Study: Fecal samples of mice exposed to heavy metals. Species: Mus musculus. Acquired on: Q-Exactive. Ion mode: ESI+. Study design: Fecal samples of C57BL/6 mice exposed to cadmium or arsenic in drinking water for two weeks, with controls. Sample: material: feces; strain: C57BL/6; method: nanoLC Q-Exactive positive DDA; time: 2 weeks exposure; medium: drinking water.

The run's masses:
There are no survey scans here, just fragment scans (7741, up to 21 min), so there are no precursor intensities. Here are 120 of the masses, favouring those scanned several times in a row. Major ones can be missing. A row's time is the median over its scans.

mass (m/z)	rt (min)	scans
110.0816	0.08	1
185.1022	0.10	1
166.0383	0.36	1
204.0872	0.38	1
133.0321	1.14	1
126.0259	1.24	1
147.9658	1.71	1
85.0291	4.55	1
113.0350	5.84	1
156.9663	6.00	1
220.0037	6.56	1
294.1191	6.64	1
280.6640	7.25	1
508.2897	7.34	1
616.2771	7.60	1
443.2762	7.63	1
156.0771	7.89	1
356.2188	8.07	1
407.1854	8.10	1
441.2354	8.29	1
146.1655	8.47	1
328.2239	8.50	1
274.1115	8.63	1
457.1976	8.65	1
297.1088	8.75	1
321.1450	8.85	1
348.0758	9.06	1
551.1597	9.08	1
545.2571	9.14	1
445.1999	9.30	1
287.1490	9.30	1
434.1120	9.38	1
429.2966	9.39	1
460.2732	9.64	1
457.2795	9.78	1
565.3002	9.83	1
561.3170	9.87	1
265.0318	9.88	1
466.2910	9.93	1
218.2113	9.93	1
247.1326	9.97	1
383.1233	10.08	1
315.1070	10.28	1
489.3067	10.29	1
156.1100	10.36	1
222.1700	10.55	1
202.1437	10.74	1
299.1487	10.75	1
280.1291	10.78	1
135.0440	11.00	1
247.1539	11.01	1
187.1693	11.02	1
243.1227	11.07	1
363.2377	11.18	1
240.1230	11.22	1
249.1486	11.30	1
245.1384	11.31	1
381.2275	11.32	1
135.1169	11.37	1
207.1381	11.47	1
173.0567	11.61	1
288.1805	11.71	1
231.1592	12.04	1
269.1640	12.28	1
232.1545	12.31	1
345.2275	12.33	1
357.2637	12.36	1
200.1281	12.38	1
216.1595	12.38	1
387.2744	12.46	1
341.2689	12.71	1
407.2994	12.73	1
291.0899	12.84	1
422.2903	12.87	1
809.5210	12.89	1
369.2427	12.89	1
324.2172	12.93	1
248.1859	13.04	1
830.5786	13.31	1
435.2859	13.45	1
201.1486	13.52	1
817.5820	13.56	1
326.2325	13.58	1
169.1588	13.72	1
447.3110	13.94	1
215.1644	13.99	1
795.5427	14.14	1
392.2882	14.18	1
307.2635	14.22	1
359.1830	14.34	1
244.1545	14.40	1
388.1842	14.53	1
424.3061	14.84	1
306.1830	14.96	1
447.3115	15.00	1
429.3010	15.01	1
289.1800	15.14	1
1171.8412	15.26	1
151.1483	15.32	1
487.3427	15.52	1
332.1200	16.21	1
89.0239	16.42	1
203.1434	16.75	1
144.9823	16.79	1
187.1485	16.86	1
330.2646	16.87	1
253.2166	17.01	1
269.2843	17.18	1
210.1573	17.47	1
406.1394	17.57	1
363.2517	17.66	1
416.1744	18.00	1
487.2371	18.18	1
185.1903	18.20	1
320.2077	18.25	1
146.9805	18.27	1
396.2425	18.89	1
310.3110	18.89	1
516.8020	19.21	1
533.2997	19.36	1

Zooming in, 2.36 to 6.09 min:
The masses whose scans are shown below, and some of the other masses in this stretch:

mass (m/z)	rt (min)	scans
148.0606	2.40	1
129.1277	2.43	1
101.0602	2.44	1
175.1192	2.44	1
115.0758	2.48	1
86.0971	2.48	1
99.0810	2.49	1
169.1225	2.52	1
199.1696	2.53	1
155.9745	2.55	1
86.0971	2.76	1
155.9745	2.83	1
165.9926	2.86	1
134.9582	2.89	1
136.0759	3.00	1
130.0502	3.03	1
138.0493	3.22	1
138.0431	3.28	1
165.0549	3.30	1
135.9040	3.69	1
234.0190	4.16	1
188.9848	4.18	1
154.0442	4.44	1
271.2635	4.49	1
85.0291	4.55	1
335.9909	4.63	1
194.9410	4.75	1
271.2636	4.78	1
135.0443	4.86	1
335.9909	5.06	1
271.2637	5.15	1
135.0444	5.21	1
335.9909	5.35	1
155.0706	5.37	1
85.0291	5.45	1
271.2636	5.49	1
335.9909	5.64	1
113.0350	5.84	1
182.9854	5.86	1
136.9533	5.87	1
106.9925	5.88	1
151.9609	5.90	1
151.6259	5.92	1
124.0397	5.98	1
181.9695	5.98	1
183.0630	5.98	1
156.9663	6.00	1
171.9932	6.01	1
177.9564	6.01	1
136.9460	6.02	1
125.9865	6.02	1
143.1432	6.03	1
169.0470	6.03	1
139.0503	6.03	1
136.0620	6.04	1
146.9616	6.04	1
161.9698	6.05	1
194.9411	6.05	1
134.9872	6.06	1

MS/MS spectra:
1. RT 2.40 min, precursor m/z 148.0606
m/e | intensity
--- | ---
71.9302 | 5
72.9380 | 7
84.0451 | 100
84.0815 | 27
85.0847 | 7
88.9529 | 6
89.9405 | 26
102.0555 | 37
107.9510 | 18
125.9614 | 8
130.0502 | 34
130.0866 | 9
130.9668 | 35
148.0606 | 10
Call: [M+H]+ of C5H9NO4: glutamic acid, NC(CCC(=O)O)C(=O)O. Likely class: Carboxylic acids and derivatives.
Peak assignments: 84.0451 C4H6NO+ (loss of CH2O2 + H2O); 102.0555 C4H8NO2+ (loss of CH2O2); 130.0502 C5H8NO3+ (loss of H2O); 148.0606 C5H10NO4+ precursor
Candidates for C5H9NO4 [M+H]+, with the chance of each: 94% glutamic acid, NC(CCC(=O)O)C(=O)O; 6% none of these

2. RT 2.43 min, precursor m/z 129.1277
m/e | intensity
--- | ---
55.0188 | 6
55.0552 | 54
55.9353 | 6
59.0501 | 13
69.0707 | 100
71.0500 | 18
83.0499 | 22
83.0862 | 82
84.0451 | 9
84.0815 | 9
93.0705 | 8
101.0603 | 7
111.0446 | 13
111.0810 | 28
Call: Ion C8H17O+, likely [M+H]+ of C8H16O; structure open.
Peak assignments: 55.0552 C4H7+ (loss of C4H10O); 59.0501 C3H7O+ (loss of C5H10); 69.0707 C5H9+ (loss of C3H8O); 71.0500 C4H7O+ (loss of C4H10); 83.0862 C6H11+ (loss of C2H6O)
Candidates for C8H16O [M+H]+, with the chance of each: 11% 1-Octen-3-ol, C=CC(O)CCCCC; 3% 3,4-dimethylhexanal, CCC(C)C(C)CC=O; 86% none of these

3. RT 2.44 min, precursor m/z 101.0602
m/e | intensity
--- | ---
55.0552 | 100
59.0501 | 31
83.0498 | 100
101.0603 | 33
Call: Ion formula C5H9O2+; adduct and structure open. Likely class: Lactones. Possibly formed in the source.
Peak assignments: 55.0552 C4H7+ (loss of CH2O2); 59.0501 C3H7O+ (loss of C2H2O); 83.0498 C5H7O+ (loss of H2O); 101.0603 C5H9O2+ precursor

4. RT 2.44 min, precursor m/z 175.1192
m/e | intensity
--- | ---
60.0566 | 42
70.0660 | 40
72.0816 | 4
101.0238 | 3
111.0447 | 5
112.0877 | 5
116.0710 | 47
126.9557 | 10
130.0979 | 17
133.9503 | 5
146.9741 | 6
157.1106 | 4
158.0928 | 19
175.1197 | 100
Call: [M+H]+ of C6H14N4O2. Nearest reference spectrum Arginine, N=C(N)NCCCC(N)C(=O)O; the fit is partial, so an isomer is as likely. Class: Carboxylic acids and derivatives.
Peak assignments: 70.0660 C4H8N+; 72.0816 C4H10N+; 112.0877 C5H10N3+ (loss of CH5NO2); 116.0710 C5H10NO2+ (loss of CH5N3); 130.0979 C5H12N3O+ (loss of CH3NO); 158.0928 C6H12N3O2+ (loss of NH3); 175.1197 C6H15N4O2+ precursor

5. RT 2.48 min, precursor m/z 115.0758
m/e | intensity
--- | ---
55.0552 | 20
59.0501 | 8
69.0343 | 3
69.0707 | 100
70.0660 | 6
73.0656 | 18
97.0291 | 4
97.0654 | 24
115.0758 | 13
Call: Ion C6H11O2+, likely [M+H]+ of C6H10O2; structure open. Likely class: Lactones.
Peak assignments: 55.0552 C4H7+ (loss of C2H4O2); 59.0501 C3H7O+ (loss of C3H4O); 69.0707 C5H9+ (loss of CH2O2); 73.0656 C4H9O+ (loss of C2H2O); 97.0654 C6H9O+ (loss of H2O); 115.0758 C6H11O2+ precursor

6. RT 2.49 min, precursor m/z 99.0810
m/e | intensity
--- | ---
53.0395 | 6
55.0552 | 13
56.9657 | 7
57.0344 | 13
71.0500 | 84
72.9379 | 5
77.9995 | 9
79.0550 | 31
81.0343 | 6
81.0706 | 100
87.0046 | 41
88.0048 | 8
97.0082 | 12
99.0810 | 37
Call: Ion formula C6H11O+; adduct and structure open.
Peak assignments: 53.0395 C4H5+ (loss of C2H6O); 55.0552 C4H7+ (loss of C2H4O); 57.0344 C3H5O+ (loss of C3H6); 71.0500 C4H7O+ (loss of C2H4); 81.0706 C6H9+ (loss of H2O); 99.0810 C6H11O+ precursor

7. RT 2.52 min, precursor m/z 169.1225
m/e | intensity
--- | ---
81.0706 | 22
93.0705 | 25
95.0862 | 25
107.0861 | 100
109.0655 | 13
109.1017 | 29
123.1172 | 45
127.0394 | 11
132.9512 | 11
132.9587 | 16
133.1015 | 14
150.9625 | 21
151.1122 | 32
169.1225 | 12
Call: Ion C10H17O2+, likely [M+H]+ of C10H16O2; structure open.
Peak assignments: 81.0706 C6H9+ (loss of C4H8O2); 93.0705 C7H9+ (loss of C3H8O2); 95.0862 C7H11+ (loss of C3H6O2); 107.0861 C8H11+ (loss of C2H6O2); 109.0655 C7H9O+ (loss of C3H8O); 109.1017 C8H13+ (loss of C2H4O2); 123.1172 C9H15+ (loss of CH2O2); 133.1015 C10H13+ (loss of 2 H2O); 151.1122 C10H15O+ (loss of H2O); 169.1225 C10H17O2+ precursor

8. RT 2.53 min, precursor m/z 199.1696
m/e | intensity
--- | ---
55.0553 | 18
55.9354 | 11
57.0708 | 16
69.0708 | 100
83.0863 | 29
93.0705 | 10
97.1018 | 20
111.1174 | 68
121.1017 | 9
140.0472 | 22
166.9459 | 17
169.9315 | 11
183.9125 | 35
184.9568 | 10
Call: Ion C12H23O2+, likely [M+H]+ of C12H22O2; structure open.
Peak assignments: 55.0553 C4H7+; 57.0708 C4H9+; 69.0708 C5H9+; 83.0863 C6H11+; 93.0705 C7H9+; 97.1018 C7H13+; 111.1174 C8H15+ (loss of C4H8O2); 121.1017 C9H13+

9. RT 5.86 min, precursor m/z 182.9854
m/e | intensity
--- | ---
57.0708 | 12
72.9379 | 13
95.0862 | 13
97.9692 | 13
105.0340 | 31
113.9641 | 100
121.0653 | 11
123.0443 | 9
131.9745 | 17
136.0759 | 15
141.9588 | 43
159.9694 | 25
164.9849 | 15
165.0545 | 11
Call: Reads as iron adduct ion (FeC5H7N2O2+). This scan alone may not settle the call.

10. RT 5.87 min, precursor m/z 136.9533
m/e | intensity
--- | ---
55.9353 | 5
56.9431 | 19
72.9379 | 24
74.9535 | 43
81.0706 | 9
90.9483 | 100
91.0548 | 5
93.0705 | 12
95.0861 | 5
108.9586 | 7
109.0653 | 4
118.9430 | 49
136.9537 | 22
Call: Likely inorganic or metal-containing ion.

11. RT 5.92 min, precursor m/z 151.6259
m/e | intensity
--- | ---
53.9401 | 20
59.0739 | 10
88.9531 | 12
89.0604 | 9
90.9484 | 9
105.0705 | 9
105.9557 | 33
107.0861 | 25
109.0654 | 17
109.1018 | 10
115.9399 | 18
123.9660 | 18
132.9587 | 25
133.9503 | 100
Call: No formula scored well. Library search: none.

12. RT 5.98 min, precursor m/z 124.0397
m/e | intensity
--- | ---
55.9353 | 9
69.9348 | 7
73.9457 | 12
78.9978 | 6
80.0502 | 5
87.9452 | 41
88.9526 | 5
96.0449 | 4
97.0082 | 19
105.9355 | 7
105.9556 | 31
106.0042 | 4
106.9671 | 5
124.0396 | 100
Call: Tentative composition C6H6NO2+. This spectrum alone may not be enough to confirm it.

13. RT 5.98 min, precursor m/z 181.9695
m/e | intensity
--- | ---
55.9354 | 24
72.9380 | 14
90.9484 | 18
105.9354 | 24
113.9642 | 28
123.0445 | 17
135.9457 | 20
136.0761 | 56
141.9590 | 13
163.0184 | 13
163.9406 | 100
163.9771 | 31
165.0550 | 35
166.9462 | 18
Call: Likely inorganic or metal-containing ion.

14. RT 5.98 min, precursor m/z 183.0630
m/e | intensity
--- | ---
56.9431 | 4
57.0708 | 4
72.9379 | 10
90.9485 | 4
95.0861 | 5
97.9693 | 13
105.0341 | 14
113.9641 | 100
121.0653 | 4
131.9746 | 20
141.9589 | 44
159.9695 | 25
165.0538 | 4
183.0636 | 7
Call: Ion formula C7H12NaO4+; adduct and structure open. Another ion of the same compound would help confirm this. Some main peaks are unassigned, so the spectrum may be mixed.

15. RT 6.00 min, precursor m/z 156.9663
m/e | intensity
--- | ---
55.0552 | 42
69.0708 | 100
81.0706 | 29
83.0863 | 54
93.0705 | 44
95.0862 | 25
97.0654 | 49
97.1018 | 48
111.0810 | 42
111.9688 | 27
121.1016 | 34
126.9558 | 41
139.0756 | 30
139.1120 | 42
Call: Neutral losses: CH2O to 126.9558. No formula scored well. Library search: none.

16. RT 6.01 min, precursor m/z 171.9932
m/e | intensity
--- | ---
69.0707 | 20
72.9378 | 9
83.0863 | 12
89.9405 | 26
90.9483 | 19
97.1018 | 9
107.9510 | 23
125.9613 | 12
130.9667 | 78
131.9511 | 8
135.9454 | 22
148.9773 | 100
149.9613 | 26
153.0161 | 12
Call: No formula scored well. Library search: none.

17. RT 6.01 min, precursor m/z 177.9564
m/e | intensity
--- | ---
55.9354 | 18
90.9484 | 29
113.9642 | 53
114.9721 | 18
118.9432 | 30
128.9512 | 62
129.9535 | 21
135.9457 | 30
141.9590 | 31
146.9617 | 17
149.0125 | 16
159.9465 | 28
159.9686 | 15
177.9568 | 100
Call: Likely inorganic or metal-containing ion.

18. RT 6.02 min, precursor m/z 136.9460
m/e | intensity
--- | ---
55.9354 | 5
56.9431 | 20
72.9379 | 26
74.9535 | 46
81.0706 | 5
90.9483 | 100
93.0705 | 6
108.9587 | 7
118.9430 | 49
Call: Likely inorganic or metal-containing ion.

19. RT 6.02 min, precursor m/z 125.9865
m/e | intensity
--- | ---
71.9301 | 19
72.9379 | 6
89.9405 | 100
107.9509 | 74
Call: Likely inorganic or metal-containing ion.

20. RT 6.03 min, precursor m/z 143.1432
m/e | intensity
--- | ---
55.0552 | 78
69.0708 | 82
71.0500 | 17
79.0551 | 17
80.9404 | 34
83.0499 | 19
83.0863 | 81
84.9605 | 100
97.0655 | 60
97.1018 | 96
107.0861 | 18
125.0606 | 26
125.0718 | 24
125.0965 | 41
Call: Ion C9H19O+, likely [M+H]+ of C9H18O; structure open.
Peak assignments: 55.0552 C4H7+ (loss of C5H12O); 69.0708 C5H9+ (loss of C4H10O); 71.0500 C4H7O+ (loss of C5H12); 83.0863 C6H11+ (loss of C3H8O); 97.1018 C7H13+ (loss of C2H6O)

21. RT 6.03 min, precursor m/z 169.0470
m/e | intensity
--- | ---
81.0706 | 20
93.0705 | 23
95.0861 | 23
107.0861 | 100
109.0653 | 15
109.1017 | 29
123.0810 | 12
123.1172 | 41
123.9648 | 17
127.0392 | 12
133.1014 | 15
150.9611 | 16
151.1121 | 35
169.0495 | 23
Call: Tentative composition C6H10NaO4+. Another ion of the same compound would help confirm this. Some main peaks are unassigned, so the spectrum may be mixed.

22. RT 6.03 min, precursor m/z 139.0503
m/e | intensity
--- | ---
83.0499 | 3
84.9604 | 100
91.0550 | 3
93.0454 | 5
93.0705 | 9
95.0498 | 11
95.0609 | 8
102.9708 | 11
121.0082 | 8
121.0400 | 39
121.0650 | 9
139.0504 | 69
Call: Ion C6H7N2O2+, likely [M+H]+ of C6H6N2O2; structure open.

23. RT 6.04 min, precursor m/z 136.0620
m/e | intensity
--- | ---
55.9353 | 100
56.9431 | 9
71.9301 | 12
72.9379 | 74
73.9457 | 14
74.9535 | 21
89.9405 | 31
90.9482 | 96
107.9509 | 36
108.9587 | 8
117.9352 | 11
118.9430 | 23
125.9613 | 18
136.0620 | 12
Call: Tentative composition C5H6N5+. Some main peaks are unassigned, so the spectrum may be mixed.

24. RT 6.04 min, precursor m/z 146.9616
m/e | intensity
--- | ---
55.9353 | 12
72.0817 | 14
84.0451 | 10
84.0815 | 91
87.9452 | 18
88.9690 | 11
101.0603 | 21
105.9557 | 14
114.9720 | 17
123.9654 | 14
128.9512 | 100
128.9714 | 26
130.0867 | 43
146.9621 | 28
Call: Neutral losses: H2O to 128.9512. No formula scored well. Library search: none.

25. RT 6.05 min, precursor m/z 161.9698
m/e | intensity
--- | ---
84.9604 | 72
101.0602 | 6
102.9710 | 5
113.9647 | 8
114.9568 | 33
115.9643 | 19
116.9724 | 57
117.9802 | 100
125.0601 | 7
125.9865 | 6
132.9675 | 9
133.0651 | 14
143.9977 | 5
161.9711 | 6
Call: Likely inorganic or metal-containing ion.

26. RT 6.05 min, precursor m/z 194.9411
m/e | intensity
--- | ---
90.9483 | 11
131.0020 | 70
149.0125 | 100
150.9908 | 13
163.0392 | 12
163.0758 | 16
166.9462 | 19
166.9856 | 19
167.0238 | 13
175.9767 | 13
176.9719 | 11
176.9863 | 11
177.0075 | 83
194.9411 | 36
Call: Neutral losses: CO to 166.9462. No formula scored well. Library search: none.

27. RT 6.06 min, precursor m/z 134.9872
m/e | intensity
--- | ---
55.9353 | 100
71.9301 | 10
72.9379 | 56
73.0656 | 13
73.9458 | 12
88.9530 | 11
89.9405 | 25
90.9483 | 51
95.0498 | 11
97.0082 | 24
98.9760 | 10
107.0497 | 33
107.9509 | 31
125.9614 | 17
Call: Likely inorganic or metal-containing ion.

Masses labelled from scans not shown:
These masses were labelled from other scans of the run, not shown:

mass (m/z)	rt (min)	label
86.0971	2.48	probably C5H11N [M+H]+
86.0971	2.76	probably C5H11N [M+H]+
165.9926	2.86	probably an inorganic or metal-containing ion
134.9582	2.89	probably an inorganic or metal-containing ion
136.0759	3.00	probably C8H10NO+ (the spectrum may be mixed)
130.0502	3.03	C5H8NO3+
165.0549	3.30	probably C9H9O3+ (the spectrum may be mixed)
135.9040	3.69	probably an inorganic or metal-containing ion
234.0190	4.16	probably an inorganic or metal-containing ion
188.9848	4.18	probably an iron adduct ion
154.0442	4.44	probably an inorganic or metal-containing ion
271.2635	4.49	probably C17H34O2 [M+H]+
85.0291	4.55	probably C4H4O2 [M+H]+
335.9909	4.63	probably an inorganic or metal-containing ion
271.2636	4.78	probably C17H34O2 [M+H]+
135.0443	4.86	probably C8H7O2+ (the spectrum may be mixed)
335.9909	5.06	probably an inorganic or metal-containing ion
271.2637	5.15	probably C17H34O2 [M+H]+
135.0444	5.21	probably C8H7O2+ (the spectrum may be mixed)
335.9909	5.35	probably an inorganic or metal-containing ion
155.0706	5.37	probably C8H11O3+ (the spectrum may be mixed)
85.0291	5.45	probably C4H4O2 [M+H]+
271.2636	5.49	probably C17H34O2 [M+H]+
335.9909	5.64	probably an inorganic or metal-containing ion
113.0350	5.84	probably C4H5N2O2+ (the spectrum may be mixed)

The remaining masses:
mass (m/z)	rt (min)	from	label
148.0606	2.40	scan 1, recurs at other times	glutamic acid, C5H9NO4 [M+H]+ (perhaps background, or a peak's tail)
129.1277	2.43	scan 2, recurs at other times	probably C8H16O [M+H]+ (perhaps background, or a peak's tail)
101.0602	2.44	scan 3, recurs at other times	C5H9O2+ (perhaps background, or a peak's tail)
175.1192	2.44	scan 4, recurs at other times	tentatively Arginine or an isomer, C6H14N4O2 [M+H]+ (perhaps background, or a peak's tail)
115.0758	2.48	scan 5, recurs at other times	probably C6H10O2 [M+H]+ (perhaps background, or a peak's tail)
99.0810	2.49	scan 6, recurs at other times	C6H11O+ (perhaps background, or a peak's tail)
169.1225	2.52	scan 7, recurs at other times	probably C10H16O2 [M+H]+ (perhaps background, or a peak's tail)
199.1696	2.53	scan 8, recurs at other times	probably C12H22O2 [M+H]+ (perhaps background, or a peak's tail)
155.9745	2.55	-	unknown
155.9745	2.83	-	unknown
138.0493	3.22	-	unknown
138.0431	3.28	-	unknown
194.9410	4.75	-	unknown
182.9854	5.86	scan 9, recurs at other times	probably an iron adduct ion (perhaps background, or a peak's tail)
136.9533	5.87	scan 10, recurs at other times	probably an inorganic or metal-containing ion (perhaps background, or a peak's tail)
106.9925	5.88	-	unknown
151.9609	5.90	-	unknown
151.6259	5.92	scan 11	unknown
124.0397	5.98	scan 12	tentatively C6H6NO2+
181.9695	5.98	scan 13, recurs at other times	probably an inorganic or metal-containing ion (perhaps background, or a peak's tail)
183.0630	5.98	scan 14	probably C7H12NaO4+ (the spectrum may be mixed)
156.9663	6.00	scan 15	unknown
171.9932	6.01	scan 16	unknown
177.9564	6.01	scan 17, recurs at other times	probably an inorganic or metal-containing ion (perhaps background, or a peak's tail)
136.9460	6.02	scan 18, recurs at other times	probably an inorganic or metal-containing ion (perhaps background, or a peak's tail)
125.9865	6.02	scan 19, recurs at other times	probably an inorganic or metal-containing ion (perhaps background, or a peak's tail)
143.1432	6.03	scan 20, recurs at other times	probably C9H18O [M+H]+ (perhaps background, or a peak's tail)
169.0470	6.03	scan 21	tentatively C6H10NaO4+ (the spectrum may be mixed)
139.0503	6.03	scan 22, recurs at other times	probably C6H6N2O2 [M+H]+ (perhaps background, or a peak's tail)
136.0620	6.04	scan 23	tentatively C5H6N5+ (the spectrum may be mixed)
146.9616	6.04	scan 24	unknown
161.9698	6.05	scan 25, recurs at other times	probably an inorganic or metal-containing ion (perhaps background, or a peak's tail)
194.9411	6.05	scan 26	unknown
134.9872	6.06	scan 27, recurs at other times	probably an inorganic or metal-containing ion (perhaps background, or a peak's tail)